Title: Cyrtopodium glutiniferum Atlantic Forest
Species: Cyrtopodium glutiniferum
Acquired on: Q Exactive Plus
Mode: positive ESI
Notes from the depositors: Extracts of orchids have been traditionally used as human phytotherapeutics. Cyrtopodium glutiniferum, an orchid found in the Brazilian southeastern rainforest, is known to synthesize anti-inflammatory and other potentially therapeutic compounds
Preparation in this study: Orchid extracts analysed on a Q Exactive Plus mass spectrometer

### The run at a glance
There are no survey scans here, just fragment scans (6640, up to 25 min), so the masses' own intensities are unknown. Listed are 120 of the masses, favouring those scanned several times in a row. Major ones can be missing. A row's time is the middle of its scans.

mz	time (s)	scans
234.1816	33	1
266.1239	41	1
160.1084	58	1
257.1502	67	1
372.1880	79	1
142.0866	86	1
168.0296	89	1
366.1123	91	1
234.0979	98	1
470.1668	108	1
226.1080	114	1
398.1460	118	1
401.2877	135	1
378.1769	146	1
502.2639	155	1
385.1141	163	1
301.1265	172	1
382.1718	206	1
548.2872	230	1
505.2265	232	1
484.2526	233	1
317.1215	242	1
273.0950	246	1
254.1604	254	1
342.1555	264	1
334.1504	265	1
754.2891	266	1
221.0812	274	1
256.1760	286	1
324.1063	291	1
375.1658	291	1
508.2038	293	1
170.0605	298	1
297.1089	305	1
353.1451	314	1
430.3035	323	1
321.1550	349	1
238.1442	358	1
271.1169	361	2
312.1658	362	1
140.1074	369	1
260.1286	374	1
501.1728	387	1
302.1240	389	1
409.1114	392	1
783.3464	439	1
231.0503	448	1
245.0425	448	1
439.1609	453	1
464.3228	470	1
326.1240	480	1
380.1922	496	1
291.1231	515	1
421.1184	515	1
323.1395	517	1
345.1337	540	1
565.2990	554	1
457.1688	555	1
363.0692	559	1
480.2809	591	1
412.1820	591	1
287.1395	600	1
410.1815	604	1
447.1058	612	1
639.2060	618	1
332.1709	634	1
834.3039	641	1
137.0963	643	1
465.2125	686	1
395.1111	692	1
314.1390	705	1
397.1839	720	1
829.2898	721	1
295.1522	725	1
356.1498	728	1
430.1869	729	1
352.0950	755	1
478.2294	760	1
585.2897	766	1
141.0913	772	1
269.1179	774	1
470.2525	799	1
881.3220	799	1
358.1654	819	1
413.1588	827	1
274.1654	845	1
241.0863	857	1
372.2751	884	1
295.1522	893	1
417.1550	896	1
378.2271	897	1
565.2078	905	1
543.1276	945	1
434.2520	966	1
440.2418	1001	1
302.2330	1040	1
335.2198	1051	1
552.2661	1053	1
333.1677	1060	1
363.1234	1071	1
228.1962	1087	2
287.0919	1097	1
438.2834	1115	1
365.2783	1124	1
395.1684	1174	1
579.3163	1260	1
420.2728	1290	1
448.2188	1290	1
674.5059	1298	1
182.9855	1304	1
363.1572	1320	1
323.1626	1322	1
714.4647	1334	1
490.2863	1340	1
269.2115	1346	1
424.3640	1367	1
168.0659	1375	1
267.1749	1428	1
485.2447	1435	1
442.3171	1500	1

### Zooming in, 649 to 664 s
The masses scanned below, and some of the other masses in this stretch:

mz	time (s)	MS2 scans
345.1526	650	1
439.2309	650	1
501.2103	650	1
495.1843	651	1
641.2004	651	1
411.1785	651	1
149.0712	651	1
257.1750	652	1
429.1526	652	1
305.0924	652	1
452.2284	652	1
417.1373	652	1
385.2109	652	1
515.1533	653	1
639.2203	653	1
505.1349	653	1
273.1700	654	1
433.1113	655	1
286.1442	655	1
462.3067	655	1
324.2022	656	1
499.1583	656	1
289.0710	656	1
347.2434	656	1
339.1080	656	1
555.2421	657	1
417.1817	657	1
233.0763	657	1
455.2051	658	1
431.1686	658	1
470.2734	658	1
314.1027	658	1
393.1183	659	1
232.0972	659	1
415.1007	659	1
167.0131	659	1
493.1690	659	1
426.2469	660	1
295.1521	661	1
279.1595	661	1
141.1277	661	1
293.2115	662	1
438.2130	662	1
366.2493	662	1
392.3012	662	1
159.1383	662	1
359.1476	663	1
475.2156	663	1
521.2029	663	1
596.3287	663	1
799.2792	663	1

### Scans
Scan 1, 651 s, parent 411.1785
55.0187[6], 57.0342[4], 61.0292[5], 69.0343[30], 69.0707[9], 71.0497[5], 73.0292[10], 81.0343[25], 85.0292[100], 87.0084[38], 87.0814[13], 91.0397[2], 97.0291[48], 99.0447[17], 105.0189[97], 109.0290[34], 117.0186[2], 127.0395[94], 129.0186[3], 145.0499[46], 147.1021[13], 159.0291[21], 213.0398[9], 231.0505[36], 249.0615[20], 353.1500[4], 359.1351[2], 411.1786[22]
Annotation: Tentative formulas, best first: C17H32O9P+ 0.52. The first would be C17H31O9P as [M+H]+. Under C17H32O9P+: assigned product ions: 213.0398 C9H9O6+, 159.0291 C6H7O5+, 147.1021 C7H15O3+, 145.0499 C6H9O4+, 127.0395 C6H7O3+, 109.0290 C6H5O2+, 105.0189 C3H5O4+, 99.0447 C5H7O2+, 97.0291 C5H5O2+, 87.0814 C5H11O+, 87.0084 C3H3O3+, 85.0292 C4H5O2+, 81.0343 C5H5O+, 73.0292 C3H5O2+, 71.0497 C4H7O+, 69.0707 C5H9+, 69.0343 C4H5O+, 61.0292 C2H5O2+, 57.0342 C3H5O+, 55.0187 C3H3O+.

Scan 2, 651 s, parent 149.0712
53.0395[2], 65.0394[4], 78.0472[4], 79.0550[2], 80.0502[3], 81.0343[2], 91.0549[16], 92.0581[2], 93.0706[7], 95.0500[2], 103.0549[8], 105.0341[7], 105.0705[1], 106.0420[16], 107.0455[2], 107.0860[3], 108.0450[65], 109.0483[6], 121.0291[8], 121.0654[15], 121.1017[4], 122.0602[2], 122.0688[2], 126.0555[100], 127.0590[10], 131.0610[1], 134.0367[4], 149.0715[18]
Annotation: Best ion formula, uncertain: C8H9N2O+.

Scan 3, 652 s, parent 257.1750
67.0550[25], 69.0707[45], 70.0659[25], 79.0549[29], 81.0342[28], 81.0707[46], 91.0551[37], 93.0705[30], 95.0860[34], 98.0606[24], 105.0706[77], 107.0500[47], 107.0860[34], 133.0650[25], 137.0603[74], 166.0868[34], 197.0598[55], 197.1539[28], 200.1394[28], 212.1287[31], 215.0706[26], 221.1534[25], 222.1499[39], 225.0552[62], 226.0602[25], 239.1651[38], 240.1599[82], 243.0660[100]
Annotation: Mass differences fit H2O to 239.1651, 2 H2O to 221.1534, C2H4O2 to 197.1539. By mass alone: 107.0860 C8H11+, 95.0860 C7H11+, 93.0705 C7H9+, 81.0707 C6H9+, 81.0342 C5H5O+, 79.0549 C6H7+, 70.0659 C4H8N+, 67.0550 C5H7+. Often a marker: 70.0659 (proline immonium); isomers are possible.

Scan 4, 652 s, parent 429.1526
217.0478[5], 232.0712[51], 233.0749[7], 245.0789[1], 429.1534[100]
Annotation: Tentatively COc1cc(C(O)C(CO)Oc2c(OC)cc(C=CCO)cc2OC)ccc1O (C21H26O8, [M+Na]+).
Candidates for C21H26O8 [M+Na]+, with the chance of each: COc1cc(C(O)C(CO)Oc2c(OC)cc(C=CCO)cc2OC)ccc1O (60%); COc1ccc(C(O)C(CO)Oc2c(OC)cc(C=CCO)cc2OC)cc1O (4%); none of these (36%)
Fragment ions: 217.0478 = C10H10NaO4+; 232.0712 = C11H13NaO4+•; 429.1534 = precursor

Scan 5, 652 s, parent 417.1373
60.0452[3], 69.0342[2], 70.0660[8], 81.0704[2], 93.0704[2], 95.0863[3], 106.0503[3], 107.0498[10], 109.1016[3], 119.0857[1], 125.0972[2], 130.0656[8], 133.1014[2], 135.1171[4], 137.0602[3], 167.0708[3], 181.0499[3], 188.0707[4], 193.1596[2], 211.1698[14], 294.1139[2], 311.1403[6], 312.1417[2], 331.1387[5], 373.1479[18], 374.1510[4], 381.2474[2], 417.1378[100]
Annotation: Mass differences fit CO2 to 373.1479, C3H2O3 to 331.1387. By mass alone: 135.1171 C10H15+, 133.1014 C10H13+, 130.0656 C9H8N+, 125.0972 C8H13O+, 119.0857 C9H11+, 109.1016 C8H13+, 107.0498 C7H7O+, 106.0503 C3H8NO3+, 95.0863 C7H11+, 93.0704 C7H9+, 81.0704 C6H9+, 70.0660 C4H8N+, 69.0342 C4H5O+. Often a marker: 130.0656 (indole methylene), 70.0660 (proline immonium); isomers are possible.

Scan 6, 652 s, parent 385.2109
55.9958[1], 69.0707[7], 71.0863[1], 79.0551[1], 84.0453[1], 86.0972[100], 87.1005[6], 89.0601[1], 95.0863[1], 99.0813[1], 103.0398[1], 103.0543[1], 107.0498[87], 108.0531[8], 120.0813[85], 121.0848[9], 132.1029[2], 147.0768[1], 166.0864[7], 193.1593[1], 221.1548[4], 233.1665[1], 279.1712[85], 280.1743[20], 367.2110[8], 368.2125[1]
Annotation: By mass alone: 120.0813 C8H10N+, 107.0498 C7H7O+, 86.0972 C5H12N+, 69.0707 C5H9+. Often a marker: 120.0813 (phenylalanine immonium), 86.0972 (leucine or isoleucine immonium); isomers are possible.

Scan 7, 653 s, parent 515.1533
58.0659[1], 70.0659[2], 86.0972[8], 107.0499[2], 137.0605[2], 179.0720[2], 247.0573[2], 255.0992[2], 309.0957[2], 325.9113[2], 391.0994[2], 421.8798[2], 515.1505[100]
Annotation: By mass alone: 137.0605 C8H9O2+, 107.0499 C7H7O+, 86.0972 C5H12N+, 70.0659 C4H8N+, 58.0659 C3H8N+. Often a marker: 86.0972 (leucine or isoleucine immonium), 70.0659 (proline immonium); isomers are possible.

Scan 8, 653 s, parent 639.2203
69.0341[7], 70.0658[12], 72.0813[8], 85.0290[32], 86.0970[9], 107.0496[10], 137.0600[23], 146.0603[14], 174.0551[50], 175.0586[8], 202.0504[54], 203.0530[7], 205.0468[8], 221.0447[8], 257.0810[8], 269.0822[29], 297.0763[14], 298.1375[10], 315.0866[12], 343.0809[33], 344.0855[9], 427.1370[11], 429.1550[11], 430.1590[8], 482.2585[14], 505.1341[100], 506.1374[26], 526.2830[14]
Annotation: By mass alone: 146.0603 C9H8NO+, 107.0496 C7H7O+, 86.0970 C5H12N+, 85.0290 C4H5O2+, 72.0813 C4H10N+, 70.0658 C4H8N+, 69.0341 C4H5O+.

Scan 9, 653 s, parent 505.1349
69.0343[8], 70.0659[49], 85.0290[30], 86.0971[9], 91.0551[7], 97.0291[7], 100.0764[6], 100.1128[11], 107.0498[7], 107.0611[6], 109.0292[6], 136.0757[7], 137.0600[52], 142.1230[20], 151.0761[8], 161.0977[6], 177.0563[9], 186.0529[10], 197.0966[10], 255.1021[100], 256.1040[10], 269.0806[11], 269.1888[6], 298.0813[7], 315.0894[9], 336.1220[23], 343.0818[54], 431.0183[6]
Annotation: Mass differences fit C6H10O5 to 343.0818. By mass alone: 151.0761 C9H11O2+, 142.1230 C8H16NO+, 109.0292 C6H5O2+, 107.0611 C6H7N2+, 107.0498 C7H7O+, 100.1128 C6H14N+, 100.0764 C5H10NO+, 97.0291 C5H5O2+, 91.0551 C7H7+, 86.0971 C5H12N+, 85.0290 C4H5O2+, 70.0659 C4H8N+, 69.0343 C4H5O+. Often a marker: 70.0659 (proline immonium); isomers are possible.

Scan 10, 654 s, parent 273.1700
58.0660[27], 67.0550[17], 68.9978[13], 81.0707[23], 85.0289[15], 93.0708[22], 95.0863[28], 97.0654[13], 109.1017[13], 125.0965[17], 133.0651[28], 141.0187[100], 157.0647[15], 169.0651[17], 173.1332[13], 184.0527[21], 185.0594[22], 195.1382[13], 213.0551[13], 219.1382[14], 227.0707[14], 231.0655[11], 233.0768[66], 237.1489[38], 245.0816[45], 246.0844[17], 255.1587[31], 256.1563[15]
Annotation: Best ion formula, uncertain: C14H25O5+.
Candidates for C14H24O5 [M+H]+, with the chance of each: COC1OC2(C)CCC3CCCC(CCO)C31OO2 (20%); COC1OC2(C)OC13C(CCO)CCCC3CC2O (4%); none of these (76%)
Fragment ions: 67.0550 = C5H7+; 68.9978 = C3HO2+; 81.0707 = C6H9+; 85.0289 = C4H5O2+; 93.0708 = C7H9+; 95.0863 = C7H11+; 97.0654 = C6H9O+; 109.1017 = C8H13+; 125.0965 = C8H13O+; 133.0651 = C9H9O+; 141.0187 = C6H5O4+; 157.0647 = C11H9O+; 173.1332 = C13H17+; 195.1382 = C12H19O2+ loss of C2H6O3; 219.1382 = C14H19O2+ loss of 3 H2O; 237.1489 = C14H21O3+ loss of 2 H2O

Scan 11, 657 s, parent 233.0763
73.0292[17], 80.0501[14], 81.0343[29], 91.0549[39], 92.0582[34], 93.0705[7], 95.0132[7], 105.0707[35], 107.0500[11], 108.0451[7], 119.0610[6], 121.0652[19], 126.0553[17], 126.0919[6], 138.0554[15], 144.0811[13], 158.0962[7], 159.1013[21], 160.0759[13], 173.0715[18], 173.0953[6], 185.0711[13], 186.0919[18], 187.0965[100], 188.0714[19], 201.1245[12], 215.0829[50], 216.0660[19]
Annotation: Mass differences fit C2H8NO4P to 92.0582. By mass alone: 144.0811 C10H10N+, 126.0553 C6H8NO2+, 121.0652 C8H9O+, 119.0610 C7H7N2+, 108.0451 C6H6NO+, 107.0500 C7H7O+, 105.0707 C8H9+, 95.0132 C5H3O2+, 93.0705 C7H9+, 91.0549 C7H7+, 81.0343 C5H5O+, 80.0501 C5H6N+, 73.0292 C3H5O2+. Often a marker: 91.0549 (benzyl or tropylium); isomers are possible.

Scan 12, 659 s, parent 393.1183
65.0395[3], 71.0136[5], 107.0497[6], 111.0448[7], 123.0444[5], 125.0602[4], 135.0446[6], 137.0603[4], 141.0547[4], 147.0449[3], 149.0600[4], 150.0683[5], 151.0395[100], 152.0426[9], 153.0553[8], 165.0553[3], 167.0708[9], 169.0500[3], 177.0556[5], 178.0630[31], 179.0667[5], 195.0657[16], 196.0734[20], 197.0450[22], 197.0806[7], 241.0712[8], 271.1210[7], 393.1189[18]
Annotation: Ion C19H21O9+, likely [M+H]+ of C19H20O9; structure open.
Candidates for C19H20O9 [M+H]+, with the chance of each: COc1cc(C(=O)C(CO)Oc2c(OC)cc(C(=O)O)cc2OC)ccc1O (in silico) (18%); none of these (82%)
Fragment ions: 71.0136 = C3H3O2+; 107.0497 = C7H7O+; 111.0448 = C6H7O2+; 123.0444 = C7H7O2+; 135.0446 = C8H7O2+; 151.0395 = C8H7O3+; 153.0553 = C8H9O3+; 167.0708 = C9H11O3+; 177.0556 = C10H9O3+; 178.0630 = C10H10O3+•; 195.0657 = C10H11O4+; 196.0734 = C10H12O4+•; 197.0450 = C9H9O5+; 241.0712 = C11H13O6+; 393.1189 = precursor

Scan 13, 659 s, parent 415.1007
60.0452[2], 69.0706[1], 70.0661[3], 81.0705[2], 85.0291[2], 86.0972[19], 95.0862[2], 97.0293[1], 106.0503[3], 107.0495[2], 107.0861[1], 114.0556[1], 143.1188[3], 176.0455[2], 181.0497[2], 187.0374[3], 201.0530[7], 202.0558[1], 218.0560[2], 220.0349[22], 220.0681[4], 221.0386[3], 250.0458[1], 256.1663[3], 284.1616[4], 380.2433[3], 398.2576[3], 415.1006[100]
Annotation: Comes out with scan 12, and the two masses fit one molecule, C19H20O9, as [M+H]+ there and [M+Na]+ here. Without that clue: By mass alone: 143.1188 C7H15N2O+, 107.0495 C7H7O+, 106.0503 C3H8NO3+, 95.0862 C7H11+, 86.0972 C5H12N+, 85.0291 C4H5O2+, 81.0705 C6H9+, 60.0452 C2H6NO+. Often a marker: 86.0972 (leucine or isoleucine immonium); isomers are possible.

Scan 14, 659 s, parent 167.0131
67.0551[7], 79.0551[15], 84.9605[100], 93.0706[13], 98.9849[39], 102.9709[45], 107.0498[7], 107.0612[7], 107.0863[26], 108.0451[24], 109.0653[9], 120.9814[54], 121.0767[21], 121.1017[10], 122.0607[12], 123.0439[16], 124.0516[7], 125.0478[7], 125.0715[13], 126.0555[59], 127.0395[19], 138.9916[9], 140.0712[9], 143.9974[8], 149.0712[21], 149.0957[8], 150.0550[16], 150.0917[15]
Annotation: Unassigned.

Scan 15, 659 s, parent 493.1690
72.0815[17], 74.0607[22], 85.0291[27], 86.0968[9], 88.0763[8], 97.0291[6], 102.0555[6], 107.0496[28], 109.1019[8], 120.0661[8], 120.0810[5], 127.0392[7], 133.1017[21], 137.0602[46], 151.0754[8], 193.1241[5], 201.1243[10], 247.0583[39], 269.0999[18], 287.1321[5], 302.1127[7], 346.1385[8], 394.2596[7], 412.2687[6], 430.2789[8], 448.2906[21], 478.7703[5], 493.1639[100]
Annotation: By mass alone: 133.1017 C10H13+, 127.0392 C6H7O3+, 120.0810 C8H10N+, 120.0661 C4H10NO3+, 109.1019 C8H13+, 107.0496 C7H7O+, 102.0555 C4H8NO2+, 97.0291 C5H5O2+, 88.0763 C4H10NO+, 86.0968 C5H12N+, 85.0291 C4H5O2+, 74.0607 C3H8NO+, 72.0815 C4H10N+. Often a marker: 86.0968 (leucine or isoleucine immonium); isomers are possible.

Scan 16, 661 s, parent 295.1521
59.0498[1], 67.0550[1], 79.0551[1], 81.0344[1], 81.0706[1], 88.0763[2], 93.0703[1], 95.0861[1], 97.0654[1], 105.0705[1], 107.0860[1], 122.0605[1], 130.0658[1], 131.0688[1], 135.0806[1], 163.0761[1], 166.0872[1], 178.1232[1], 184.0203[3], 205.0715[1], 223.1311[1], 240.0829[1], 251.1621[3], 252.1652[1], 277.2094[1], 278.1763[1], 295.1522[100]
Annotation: Ion formula C14H24NaO5+; adduct and structure open. Another ion of the same compound would help confirm this.

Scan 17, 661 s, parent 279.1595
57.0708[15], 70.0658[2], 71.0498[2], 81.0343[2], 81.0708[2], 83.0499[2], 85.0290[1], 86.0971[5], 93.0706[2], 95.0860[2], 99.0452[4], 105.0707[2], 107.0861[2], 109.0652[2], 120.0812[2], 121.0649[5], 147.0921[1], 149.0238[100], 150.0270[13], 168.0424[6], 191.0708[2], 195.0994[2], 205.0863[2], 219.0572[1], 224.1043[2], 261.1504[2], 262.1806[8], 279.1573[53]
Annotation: Tentative formulas, best first: C16H23O4+ 0.86. The first would be C16H22O4 as [M+H]+. Under C16H23O4+: assigned product ions: 149.0238 C8H5O3+, 121.0649 C8H9O+, 57.0708 C4H9+.

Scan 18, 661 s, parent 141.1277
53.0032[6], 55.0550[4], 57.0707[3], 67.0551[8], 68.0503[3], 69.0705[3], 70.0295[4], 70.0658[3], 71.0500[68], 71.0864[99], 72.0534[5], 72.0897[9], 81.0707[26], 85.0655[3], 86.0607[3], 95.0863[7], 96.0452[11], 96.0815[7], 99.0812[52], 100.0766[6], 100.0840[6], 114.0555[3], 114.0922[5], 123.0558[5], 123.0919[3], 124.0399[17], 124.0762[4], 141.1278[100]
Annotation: Ion C9H17O+, likely [M+H]+ of C9H16O; structure open.
Candidates for C9H16O [M+H]+, with the chance of each: 1-Nonen-4-one, C=CCC(=O)CCCCC (12%); none of these (88%)
Fragment ions: 67.0551 = C5H7+ loss of C4H10O; 71.0500 = C4H7O+ loss of C5H10; 71.0864 = C5H11+ loss of C4H6O; 81.0707 = C6H9+ loss of C3H8O; 95.0863 = C7H11+ loss of C2H6O; 99.0812 = C6H11O+ loss of C3H6; 141.1278 = precursor

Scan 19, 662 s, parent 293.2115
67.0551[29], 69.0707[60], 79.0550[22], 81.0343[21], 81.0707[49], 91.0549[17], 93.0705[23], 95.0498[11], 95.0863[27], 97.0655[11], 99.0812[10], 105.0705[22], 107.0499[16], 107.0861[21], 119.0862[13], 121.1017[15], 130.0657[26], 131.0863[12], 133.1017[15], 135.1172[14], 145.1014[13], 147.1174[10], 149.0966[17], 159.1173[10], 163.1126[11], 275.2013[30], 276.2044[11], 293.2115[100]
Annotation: Ion C18H29O3+, likely [M+H]+ of C18H28O3; structure open. Likely class: Fatty Acyls.
Fragment ions: 67.0551 = C5H7+; 69.0707 = C5H9+; 79.0550 = C6H7+; 81.0343 = C5H5O+; 81.0707 = C6H9+; 91.0549 = C7H7+; 93.0705 = C7H9+; 95.0498 = C6H7O+; 95.0863 = C7H11+; 97.0655 = C6H9O+; 99.0812 = C6H11O+; 105.0705 = C8H9+; 107.0499 = C7H7O+; 107.0861 = C8H11+; 119.0862 = C9H11+; 121.1017 = C9H13+; 131.0863 = C10H11+; 133.1017 = C10H13+; 135.1172 = C10H15+; 145.1014 = C11H13+; 147.1174 = C11H15+; 149.0966 = C10H13O+; 159.1173 = C12H15+; 163.1126 = C11H15O+; 275.2013 = C18H27O2+ loss of H2O; 293.2115 = precursor

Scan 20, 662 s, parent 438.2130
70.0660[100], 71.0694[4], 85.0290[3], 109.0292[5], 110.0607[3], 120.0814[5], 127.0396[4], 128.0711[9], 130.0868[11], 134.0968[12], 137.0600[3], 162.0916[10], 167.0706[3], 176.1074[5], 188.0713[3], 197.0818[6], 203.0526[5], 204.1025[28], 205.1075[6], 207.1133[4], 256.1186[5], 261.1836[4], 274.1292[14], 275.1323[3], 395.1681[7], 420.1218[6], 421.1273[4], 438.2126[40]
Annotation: Tentative formulas, best first: C22H32NO8+ 0.75. Under C22H32NO8+: fragment formulas: 274.1292 C12H20NO6+, 256.1186 C12H18NO5+, 204.1025 C12H14NO2+, 197.0818 C10H13O4+, 176.1074 C11H14NO+, 162.0916 C10H12NO+, 127.0396 C6H7O3+, 109.0292 C6H5O2+.

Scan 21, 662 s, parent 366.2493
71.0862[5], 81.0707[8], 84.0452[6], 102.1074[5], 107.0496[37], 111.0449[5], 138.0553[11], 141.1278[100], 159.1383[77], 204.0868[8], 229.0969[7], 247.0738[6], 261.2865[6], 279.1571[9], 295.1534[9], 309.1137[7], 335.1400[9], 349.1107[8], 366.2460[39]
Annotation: Tentative formulas, best first: C17H36NO7+ 0.82. Under C17H36NO7+: fragments: 159.1383 C9H19O2+, 141.1278 C9H17O+, 111.0449 C6H7O2+, 107.0496 C7H7O+, 81.0707 C6H9+, 71.0862 C5H11+.

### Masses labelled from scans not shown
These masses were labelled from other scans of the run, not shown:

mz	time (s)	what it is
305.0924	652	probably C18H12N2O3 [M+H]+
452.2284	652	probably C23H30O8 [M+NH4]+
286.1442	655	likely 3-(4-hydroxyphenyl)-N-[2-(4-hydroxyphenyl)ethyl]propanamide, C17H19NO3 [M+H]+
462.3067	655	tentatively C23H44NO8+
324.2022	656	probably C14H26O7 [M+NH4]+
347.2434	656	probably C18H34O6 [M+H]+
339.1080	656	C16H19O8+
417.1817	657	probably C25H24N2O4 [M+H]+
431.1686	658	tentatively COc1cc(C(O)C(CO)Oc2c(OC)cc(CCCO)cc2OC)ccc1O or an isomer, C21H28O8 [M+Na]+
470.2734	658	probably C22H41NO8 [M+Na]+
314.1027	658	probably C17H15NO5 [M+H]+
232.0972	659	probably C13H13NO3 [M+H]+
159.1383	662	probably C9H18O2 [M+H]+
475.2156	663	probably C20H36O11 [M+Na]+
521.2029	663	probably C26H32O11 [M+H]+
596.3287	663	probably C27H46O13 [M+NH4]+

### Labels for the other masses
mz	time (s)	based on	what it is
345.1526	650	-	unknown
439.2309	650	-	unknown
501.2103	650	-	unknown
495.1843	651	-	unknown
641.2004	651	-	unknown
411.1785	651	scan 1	unknown
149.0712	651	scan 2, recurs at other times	tentatively C8H9N2O+ (perhaps background, or a peak's tail)
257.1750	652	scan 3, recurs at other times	unknown (perhaps background, or a peak's tail)
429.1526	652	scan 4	tentatively COc1cc(C(O)C(CO)Oc2c(OC)cc(C=CCO)cc2OC)ccc1O, C21H26O8 [M+Na]+
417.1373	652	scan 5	unknown
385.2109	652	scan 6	unknown
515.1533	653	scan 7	unknown
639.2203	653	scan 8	unknown
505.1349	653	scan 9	unknown
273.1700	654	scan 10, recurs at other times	tentatively C14H25O5+ (perhaps background, or a peak's tail)
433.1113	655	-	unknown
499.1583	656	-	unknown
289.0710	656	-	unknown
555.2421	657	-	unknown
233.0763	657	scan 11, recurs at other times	unknown (perhaps background, or a peak's tail)
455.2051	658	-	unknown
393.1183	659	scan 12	probably C19H20O9 [M+H]+
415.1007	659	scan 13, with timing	probably [M+Na]+ of the molecule that gives 393.1183 (C19H20O9)
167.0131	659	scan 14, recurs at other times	unknown (perhaps background, or a peak's tail)
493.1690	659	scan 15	unknown
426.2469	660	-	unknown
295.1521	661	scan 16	probably C14H24NaO5+
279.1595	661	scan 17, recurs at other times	unknown (perhaps background, or a peak's tail)
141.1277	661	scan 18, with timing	probably [M+H-H2O]+ of the molecule that gives 159.1383 (C9H18O2)
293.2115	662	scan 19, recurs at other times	probably C18H28O3 [M+H]+ (perhaps background, or a peak's tail)
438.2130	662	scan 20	unknown
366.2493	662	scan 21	unknown
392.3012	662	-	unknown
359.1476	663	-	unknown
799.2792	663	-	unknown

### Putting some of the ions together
- At 659 s, 2 masses probably come from one molecule, C19H20O9: 393.1183 [M+H]+ and 415.1007 [M+Na]+.
- At 662 s, 2 masses probably come from one molecule, C9H18O2: 159.1383 [M+H]+ and 141.1277 [M+H-H2O]+.